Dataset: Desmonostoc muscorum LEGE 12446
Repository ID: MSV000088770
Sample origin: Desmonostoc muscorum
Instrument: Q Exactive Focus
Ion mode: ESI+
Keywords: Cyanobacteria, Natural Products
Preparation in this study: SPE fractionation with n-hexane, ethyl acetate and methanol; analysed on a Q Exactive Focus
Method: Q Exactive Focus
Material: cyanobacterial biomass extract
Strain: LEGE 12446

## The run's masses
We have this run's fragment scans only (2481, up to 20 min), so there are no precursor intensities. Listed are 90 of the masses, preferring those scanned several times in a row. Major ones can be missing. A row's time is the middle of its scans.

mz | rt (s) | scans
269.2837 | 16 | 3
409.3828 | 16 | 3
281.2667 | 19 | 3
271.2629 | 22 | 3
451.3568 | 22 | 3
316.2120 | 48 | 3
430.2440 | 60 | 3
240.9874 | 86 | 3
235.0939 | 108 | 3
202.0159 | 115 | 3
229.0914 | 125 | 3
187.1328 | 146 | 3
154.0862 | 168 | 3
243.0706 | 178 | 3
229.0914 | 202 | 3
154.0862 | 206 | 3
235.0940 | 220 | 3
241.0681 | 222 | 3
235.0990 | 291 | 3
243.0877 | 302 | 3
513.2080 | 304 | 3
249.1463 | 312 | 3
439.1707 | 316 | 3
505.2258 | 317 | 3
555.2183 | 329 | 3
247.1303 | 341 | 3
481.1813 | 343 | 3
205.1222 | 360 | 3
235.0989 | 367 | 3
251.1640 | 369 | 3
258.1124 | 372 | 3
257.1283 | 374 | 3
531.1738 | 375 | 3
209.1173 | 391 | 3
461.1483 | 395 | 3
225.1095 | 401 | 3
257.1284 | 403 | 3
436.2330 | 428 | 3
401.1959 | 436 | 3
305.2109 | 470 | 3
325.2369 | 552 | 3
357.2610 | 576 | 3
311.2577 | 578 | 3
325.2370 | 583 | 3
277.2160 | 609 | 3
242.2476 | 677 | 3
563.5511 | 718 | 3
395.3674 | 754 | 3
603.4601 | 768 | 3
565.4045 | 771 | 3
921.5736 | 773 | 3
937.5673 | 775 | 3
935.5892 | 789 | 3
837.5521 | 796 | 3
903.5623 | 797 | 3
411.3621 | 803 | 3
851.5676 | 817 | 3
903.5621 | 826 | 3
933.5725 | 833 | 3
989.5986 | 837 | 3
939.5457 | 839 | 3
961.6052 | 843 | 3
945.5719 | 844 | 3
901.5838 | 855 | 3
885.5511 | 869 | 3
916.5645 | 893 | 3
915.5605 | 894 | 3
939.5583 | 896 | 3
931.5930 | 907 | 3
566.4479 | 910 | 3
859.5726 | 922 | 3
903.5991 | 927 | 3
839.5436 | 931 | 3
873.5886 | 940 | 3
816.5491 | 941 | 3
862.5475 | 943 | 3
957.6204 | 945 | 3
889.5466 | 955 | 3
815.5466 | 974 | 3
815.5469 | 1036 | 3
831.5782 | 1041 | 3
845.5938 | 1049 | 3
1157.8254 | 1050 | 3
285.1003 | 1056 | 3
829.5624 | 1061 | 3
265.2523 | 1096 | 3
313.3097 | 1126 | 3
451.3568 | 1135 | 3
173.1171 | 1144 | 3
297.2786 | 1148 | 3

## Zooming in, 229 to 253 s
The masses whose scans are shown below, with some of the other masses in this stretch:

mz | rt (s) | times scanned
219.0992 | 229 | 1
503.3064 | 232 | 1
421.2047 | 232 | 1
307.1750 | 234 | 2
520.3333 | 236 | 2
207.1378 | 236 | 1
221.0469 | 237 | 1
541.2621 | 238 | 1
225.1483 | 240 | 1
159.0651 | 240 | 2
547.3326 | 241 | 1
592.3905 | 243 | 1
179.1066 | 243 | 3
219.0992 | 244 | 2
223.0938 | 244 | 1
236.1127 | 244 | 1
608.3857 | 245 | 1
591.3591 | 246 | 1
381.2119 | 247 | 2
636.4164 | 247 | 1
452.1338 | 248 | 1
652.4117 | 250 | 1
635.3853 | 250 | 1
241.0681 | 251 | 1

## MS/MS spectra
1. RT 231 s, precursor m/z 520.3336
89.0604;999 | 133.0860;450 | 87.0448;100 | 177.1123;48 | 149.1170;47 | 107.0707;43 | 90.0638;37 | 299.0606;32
Neutral formula C22H46O12 ([M+NH4]+); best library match undecaethylene glycol, SMILES OCCOCCOCCOCCOCCOCCOCCOCCOCCOCCOCCO.
Assigned peaks:
- 87.0448 C4H7O2+
- 89.0604 C4H9O2+ from *CCOCCO
- 133.0860 C6H13O3+ from *CCOCCOCCO
- 177.1123 C8H17O4+ from *CCOCCOCCOCCO

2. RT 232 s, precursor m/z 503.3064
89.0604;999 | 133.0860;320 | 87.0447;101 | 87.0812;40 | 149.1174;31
Elutes with scan 1, and the two masses fit one molecule, C22H46O12, as [M+NH4]+ there and [M+H]+ here. C22H46O12, seen as [M+H]+. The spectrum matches undecaethylene glycol, OCCOCCOCCOCCOCCOCCOCCOCCOCCOCCOCCO (MSI level 2).
Assigned peaks:
- 87.0447 C4H7O2+
- 89.0604 C4H9O2+ from *CCOCCO
- 133.0860 C6H13O3+ from *CCOCCOCCO

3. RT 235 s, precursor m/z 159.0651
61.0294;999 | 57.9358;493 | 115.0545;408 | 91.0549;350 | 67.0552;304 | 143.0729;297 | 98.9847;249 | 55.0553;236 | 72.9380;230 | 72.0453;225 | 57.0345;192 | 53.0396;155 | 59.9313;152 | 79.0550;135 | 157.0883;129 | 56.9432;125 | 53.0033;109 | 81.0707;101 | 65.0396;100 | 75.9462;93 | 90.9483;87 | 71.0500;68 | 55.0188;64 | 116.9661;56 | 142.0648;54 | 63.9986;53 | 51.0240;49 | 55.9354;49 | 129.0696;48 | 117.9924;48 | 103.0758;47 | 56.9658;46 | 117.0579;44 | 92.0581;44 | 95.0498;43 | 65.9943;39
C7H11O4+; most likely C7H10O4 as [M+H]+. No structure assigned.

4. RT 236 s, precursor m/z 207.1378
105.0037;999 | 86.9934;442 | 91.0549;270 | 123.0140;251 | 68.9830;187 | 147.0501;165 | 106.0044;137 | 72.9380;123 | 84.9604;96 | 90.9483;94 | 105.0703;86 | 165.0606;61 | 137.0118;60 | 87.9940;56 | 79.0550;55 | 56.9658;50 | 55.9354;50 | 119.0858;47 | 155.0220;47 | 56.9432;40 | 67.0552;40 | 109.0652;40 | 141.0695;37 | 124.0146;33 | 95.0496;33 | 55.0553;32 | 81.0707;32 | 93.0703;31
The ion is C13H19O2+. This ion alone may not settle the call. Much of the strong signal is not assigned to this ion.

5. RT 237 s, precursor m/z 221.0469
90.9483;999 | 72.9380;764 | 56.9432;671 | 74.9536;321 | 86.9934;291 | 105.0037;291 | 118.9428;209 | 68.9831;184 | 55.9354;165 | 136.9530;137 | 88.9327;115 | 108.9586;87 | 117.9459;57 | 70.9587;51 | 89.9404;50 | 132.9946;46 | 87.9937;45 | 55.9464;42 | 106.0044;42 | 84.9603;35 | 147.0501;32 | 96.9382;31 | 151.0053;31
Reads as inorganic or metal-containing ion.

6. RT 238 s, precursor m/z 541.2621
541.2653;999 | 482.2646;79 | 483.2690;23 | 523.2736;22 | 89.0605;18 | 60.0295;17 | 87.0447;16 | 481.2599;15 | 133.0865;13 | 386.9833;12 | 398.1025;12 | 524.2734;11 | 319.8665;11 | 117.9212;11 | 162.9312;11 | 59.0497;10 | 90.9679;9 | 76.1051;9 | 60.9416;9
Appears at about the same time as scan 1, and the two masses fit one molecule, C22H46O12, as [M+NH4]+ there and [M+K]+ here. The ion is then C22H46KO12+.

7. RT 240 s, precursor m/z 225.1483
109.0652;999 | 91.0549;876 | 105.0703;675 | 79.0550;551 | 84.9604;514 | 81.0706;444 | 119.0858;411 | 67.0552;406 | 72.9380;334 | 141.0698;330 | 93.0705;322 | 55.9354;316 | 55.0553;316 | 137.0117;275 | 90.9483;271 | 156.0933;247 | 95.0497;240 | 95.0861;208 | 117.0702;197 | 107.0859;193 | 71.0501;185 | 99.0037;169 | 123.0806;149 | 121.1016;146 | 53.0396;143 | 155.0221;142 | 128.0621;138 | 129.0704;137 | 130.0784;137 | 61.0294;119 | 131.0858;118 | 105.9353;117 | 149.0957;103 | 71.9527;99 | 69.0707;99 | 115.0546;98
C13H21O3+; most likely C13H20O3 as [M+H]+. No structure assigned.
Assigned peaks:
- 53.0396 C4H5+
- 55.0553 C4H7+
- 61.0294 C2H5O2+
- 67.0552 C5H7+
- 69.0707 C5H9+
- 71.0501 C4H7O+
- 79.0550 C6H7+
- 81.0706 C6H9+
- 91.0549 C7H7+
- 93.0705 C7H9+
- 95.0497 C6H7O+
- 95.0861 C7H11+
- 105.0703 C8H9+
- 107.0859 C8H11+
- 109.0652 C7H9O+
- 115.0546 C9H7+
- 117.0702 C9H9+
- 119.0858 C9H11+
- 121.1016 C9H13+
- 123.0806 C8H11O+
- 128.0621 C10H8+•
- 129.0704 C10H9+
- 130.0784 C10H10+•
- 131.0858 C10H11+
- 141.0698 C11H9+
- 156.0933 C12H12+•

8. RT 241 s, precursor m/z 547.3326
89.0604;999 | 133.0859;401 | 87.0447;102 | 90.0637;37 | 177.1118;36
[M+H]+ of C24H50O13, probably dodecaethylene glycol, OCCOCCOCCOCCOCCOCCOCCOCCOCCOCCOCCOCCO.
Assigned peaks:
- 87.0447 C4H7O2+
- 89.0604 C4H9O2+ from *CCOCCO
- 133.0859 C6H13O3+ from *CCOCCOCCO
Ranked candidates for C24H50O13 [M+H]+:
- dodecaethylene glycol, OCCOCCOCCOCCOCCOCCOCCOCCOCCOCCOCCOCCO: 0.84
- not listed: 0.16

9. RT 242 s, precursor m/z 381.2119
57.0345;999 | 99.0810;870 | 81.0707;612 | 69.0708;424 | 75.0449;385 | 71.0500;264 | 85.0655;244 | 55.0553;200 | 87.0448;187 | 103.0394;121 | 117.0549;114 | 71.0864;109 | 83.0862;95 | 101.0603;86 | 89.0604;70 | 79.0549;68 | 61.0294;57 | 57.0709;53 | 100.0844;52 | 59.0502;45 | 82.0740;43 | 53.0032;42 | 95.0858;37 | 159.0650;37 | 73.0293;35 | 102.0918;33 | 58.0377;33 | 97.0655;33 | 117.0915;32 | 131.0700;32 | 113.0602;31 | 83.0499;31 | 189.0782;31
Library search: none. Formula: undetermined. Fragments with one fitting formula: 117.0549 C5H9O3+, 103.0394 C4H7O3+, 101.0603 C5H9O2+, 99.0810 C6H11O+, 89.0604 C4H9O2+, 87.0448 C4H7O2+, 85.0655 C5H9O+, 83.0862 C6H11+, 81.0707 C6H9+, 79.0549 C6H7+, 75.0449 C3H7O2+, 71.0864 C5H11+, 71.0500 C4H7O+, 69.0708 C5H9+.

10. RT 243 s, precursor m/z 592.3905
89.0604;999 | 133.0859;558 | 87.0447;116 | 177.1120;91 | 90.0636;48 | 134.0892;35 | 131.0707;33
C26H58NO13+; most likely C26H54O13 as [M+NH4]+. No structure assigned. Class: Organooxygen compounds.
Assigned peaks:
- 87.0447 C4H7O2+
- 89.0604 C4H9O2+
- 133.0859 C6H13O3+
Ranked candidates for C26H54O13 [M+NH4]+:
- CCOCCOCCOCCOCCOCCOCCOCCOCCOCCOCCOCCOCCO: 0.43
- OCCOCCOCCOCCOCCOCCCCOCCOCCOCCOCCOCCOCCO: 0.05
- not listed: 0.52

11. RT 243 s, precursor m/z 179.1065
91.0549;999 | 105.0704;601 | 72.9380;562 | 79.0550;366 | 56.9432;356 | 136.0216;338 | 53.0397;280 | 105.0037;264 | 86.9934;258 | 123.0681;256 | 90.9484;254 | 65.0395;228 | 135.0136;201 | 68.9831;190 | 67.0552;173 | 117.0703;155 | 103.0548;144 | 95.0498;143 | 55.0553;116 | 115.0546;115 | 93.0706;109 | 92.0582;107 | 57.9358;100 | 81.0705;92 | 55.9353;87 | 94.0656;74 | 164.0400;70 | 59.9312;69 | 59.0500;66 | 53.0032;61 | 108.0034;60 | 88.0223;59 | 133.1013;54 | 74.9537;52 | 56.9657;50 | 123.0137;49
C11H15O2+; most likely C11H14O2 as [M+H]+. No structure assigned.
Assigned peaks:
- 53.0032 C3HO+
- 53.0397 C4H5+
- 55.0553 C4H7+
- 59.0500 C3H7O+
- 65.0395 C5H5+
- 67.0552 C5H7+
- 79.0550 C6H7+
- 81.0705 C6H9+
- 91.0549 C7H7+
- 93.0706 C7H9+
- 95.0498 C6H7O+
- 103.0548 C8H7+
- 105.0704 C8H9+
- 115.0546 C9H7+
- 117.0703 C9H9+
- 133.1013 C10H13+

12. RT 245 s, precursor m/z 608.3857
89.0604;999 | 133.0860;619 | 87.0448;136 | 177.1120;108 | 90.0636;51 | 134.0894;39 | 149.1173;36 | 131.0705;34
[M+NH4]+ of C26H54O14: HO-PEG13-OH, OCCOCCOCCOCCOCCOCCOCCOCCOCCOCCOCCOCCOCCO. Class: Organooxygen compounds.
Assigned peaks:
- 87.0448 C4H7O2+
- 89.0604 C4H9O2+ from *CCOCCO
- 133.0860 C6H13O3+ from *CCOCCOCCO
Ranked candidates for C26H54O14 [M+NH4]+:
- HO-PEG13-OH, OCCOCCOCCOCCOCCOCCOCCOCCOCCOCCOCCOCCOCCO: 0.97
- not listed: 0.03

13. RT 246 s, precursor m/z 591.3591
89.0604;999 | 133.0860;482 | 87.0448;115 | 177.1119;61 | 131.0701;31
Elutes with scan 12, and together they fit one molecule, C26H54O14, as [M+NH4]+ there and [M+H]+ here. [M+H]+ of HO-PEG13-OH (C26H54O14); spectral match. O(CCO)CCOCCOCCOCCOCCOCCOCCOCCOCCOCCOCCOCCO A positional isomer or stereoisomer could give the same spectrum.
Assigned peaks:
- 87.0448 C4H7O2+
- 89.0604 C4H9O2+ from *CCOCCO
- 131.0701 C6H11O3+
- 133.0860 C6H13O3+ from *CCOCCOCCO

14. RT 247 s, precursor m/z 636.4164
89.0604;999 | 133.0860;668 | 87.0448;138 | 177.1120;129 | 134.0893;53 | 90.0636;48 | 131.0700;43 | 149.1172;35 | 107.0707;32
C28H62NO14+; most likely C28H58O14 as [M+NH4]+. No structure assigned.
Assigned peaks:
- 87.0448 C4H7O2+
- 89.0604 C4H9O2+
- 133.0860 C6H13O3+
Ranked candidates for C28H58O14 [M+NH4]+:
- CCOCCOCCOCCOCCOCCOCCOCCOCCOCCOCCOCCOCCOCCO: 0.19
- OCCOCCOCCOCCOCCOCCOCCCCOCCOCCOCCOCCOCCOCCO (in silico): 0.13
- not listed: 0.68

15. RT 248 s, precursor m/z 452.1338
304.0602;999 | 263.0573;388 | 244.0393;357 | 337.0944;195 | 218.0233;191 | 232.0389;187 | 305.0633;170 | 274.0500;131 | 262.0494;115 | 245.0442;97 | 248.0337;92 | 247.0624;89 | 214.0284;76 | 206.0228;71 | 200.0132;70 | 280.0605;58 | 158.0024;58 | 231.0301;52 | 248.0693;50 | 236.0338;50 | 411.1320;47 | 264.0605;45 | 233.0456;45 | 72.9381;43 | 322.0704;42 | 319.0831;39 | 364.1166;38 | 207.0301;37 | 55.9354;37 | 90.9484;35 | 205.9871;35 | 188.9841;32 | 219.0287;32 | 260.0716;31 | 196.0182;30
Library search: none. Formula: undetermined.

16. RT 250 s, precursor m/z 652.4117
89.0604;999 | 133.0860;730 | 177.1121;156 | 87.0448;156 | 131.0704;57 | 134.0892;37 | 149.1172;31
[M+NH4]+ of C28H58O15, probably HO-PEG14-OH, OCCOCCOCCOCCOCCOCCOCCOCCOCCOCCOCCOCCOCCOCCO. Class: Organooxygen compounds.
Assigned peaks:
- 87.0448 C4H7O2+
- 89.0604 C4H9O2+ from *CCOCCO
- 131.0704 C6H11O3+
- 133.0860 C6H13O3+ from *CCOCCOCCO
Ranked candidates for C28H58O15 [M+NH4]+:
- HO-PEG14-OH, OCCOCCOCCOCCOCCOCCOCCOCCOCCOCCOCCOCCOCCOCCO: 0.86
- not listed: 0.14

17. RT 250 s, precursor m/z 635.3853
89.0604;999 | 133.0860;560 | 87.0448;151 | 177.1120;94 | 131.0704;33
Appears at about the same time as scan 16, and the two masses fit one molecule, C28H58O15, as [M+NH4]+ there and [M+H]+ here. [M+H]+ of C28H58O15, probably HO-PEG14-OH, OCCOCCOCCOCCOCCOCCOCCOCCOCCOCCOCCOCCOCCOCCO.
Assigned peaks:
- 87.0448 C4H7O2+
- 89.0604 C4H9O2+ from *CCOCCO
- 133.0860 C6H13O3+ from *CCOCCOCCO
Ranked candidates for C28H58O15 [M+H]+:
- HO-PEG14-OH, OCCOCCOCCOCCOCCOCCOCCOCCOCCOCCOCCOCCOCCOCCO: 0.83
- not listed: 0.17

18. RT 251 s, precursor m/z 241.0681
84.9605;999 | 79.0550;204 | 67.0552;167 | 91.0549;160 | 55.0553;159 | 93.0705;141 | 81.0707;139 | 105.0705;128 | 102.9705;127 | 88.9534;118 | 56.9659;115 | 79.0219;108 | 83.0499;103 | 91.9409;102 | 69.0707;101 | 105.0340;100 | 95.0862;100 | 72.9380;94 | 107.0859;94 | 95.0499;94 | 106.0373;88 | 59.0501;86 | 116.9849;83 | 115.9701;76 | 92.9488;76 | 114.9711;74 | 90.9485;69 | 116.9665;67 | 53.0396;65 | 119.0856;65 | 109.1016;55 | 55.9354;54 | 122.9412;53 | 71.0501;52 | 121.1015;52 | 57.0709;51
Ion formula probably C9H14NaO6+. Much of the strong signal is not assigned to this ion.

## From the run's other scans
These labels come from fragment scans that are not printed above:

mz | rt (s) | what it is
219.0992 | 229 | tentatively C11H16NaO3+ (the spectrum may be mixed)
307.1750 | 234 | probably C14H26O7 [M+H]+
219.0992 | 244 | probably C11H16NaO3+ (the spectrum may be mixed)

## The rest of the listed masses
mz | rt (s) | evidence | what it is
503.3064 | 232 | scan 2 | putatively undecaethylene glycol, C22H46O12 [M+H]+, usually a lab contaminant
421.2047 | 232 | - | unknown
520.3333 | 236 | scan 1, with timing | probably [M+NH4]+ of the molecule that gives 503.3064 (putatively undecaethylene glycol), usually a lab contaminant
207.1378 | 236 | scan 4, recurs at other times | probably C13H19O2+ (the spectrum may be mixed) (perhaps background, or a peak's tail)
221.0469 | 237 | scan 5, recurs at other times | probably an inorganic or metal-containing ion (perhaps background, or a peak's tail)
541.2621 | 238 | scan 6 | probably C22H46KO12+
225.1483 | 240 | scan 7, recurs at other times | probably C13H20O3 [M+H]+ (perhaps background, or a peak's tail)
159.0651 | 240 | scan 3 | probably C7H10O4 [M+H]+
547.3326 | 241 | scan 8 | likely dodecaethylene glycol, C24H50O13 [M+H]+, usually a lab contaminant
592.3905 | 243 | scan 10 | probably C26H54O13 [M+NH4]+
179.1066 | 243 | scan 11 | probably C11H14O2 [M+H]+
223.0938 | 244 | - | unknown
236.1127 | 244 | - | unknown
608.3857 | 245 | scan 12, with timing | probably [M+NH4]+ of the molecule that gives 591.3591 (putatively HO-PEG13-OH), usually a lab contaminant
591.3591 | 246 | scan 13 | putatively HO-PEG13-OH, C26H54O14 [M+H]+, usually a lab contaminant
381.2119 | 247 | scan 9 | unknown
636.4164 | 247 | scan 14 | probably C28H58O14 [M+NH4]+
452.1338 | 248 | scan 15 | unknown
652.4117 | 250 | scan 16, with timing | probably [M+NH4]+ of the molecule that gives 635.3853 (likely HO-PEG14-OH), usually a lab contaminant
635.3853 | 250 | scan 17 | likely HO-PEG14-OH, C28H58O15 [M+H]+, usually a lab contaminant
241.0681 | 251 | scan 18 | tentatively C9H14NaO6+ (the spectrum may be mixed)

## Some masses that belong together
- At 232 s, 2 masses probably come from one molecule, putatively undecaethylene glycol (C22H46O12), usually a lab contaminant: 503.3064 [M+H]+ and 520.3333 [M+NH4]+.
- At 246 s, 2 masses probably come from one molecule, putatively HO-PEG13-OH (C26H54O14), usually a lab contaminant: 591.3591 [M+H]+ and 608.3857 [M+NH4]+.
- At 250 s, 2 masses probably come from one molecule, likely HO-PEG14-OH (C28H58O15), usually a lab contaminant: 635.3853 [M+H]+ and 652.4117 [M+NH4]+.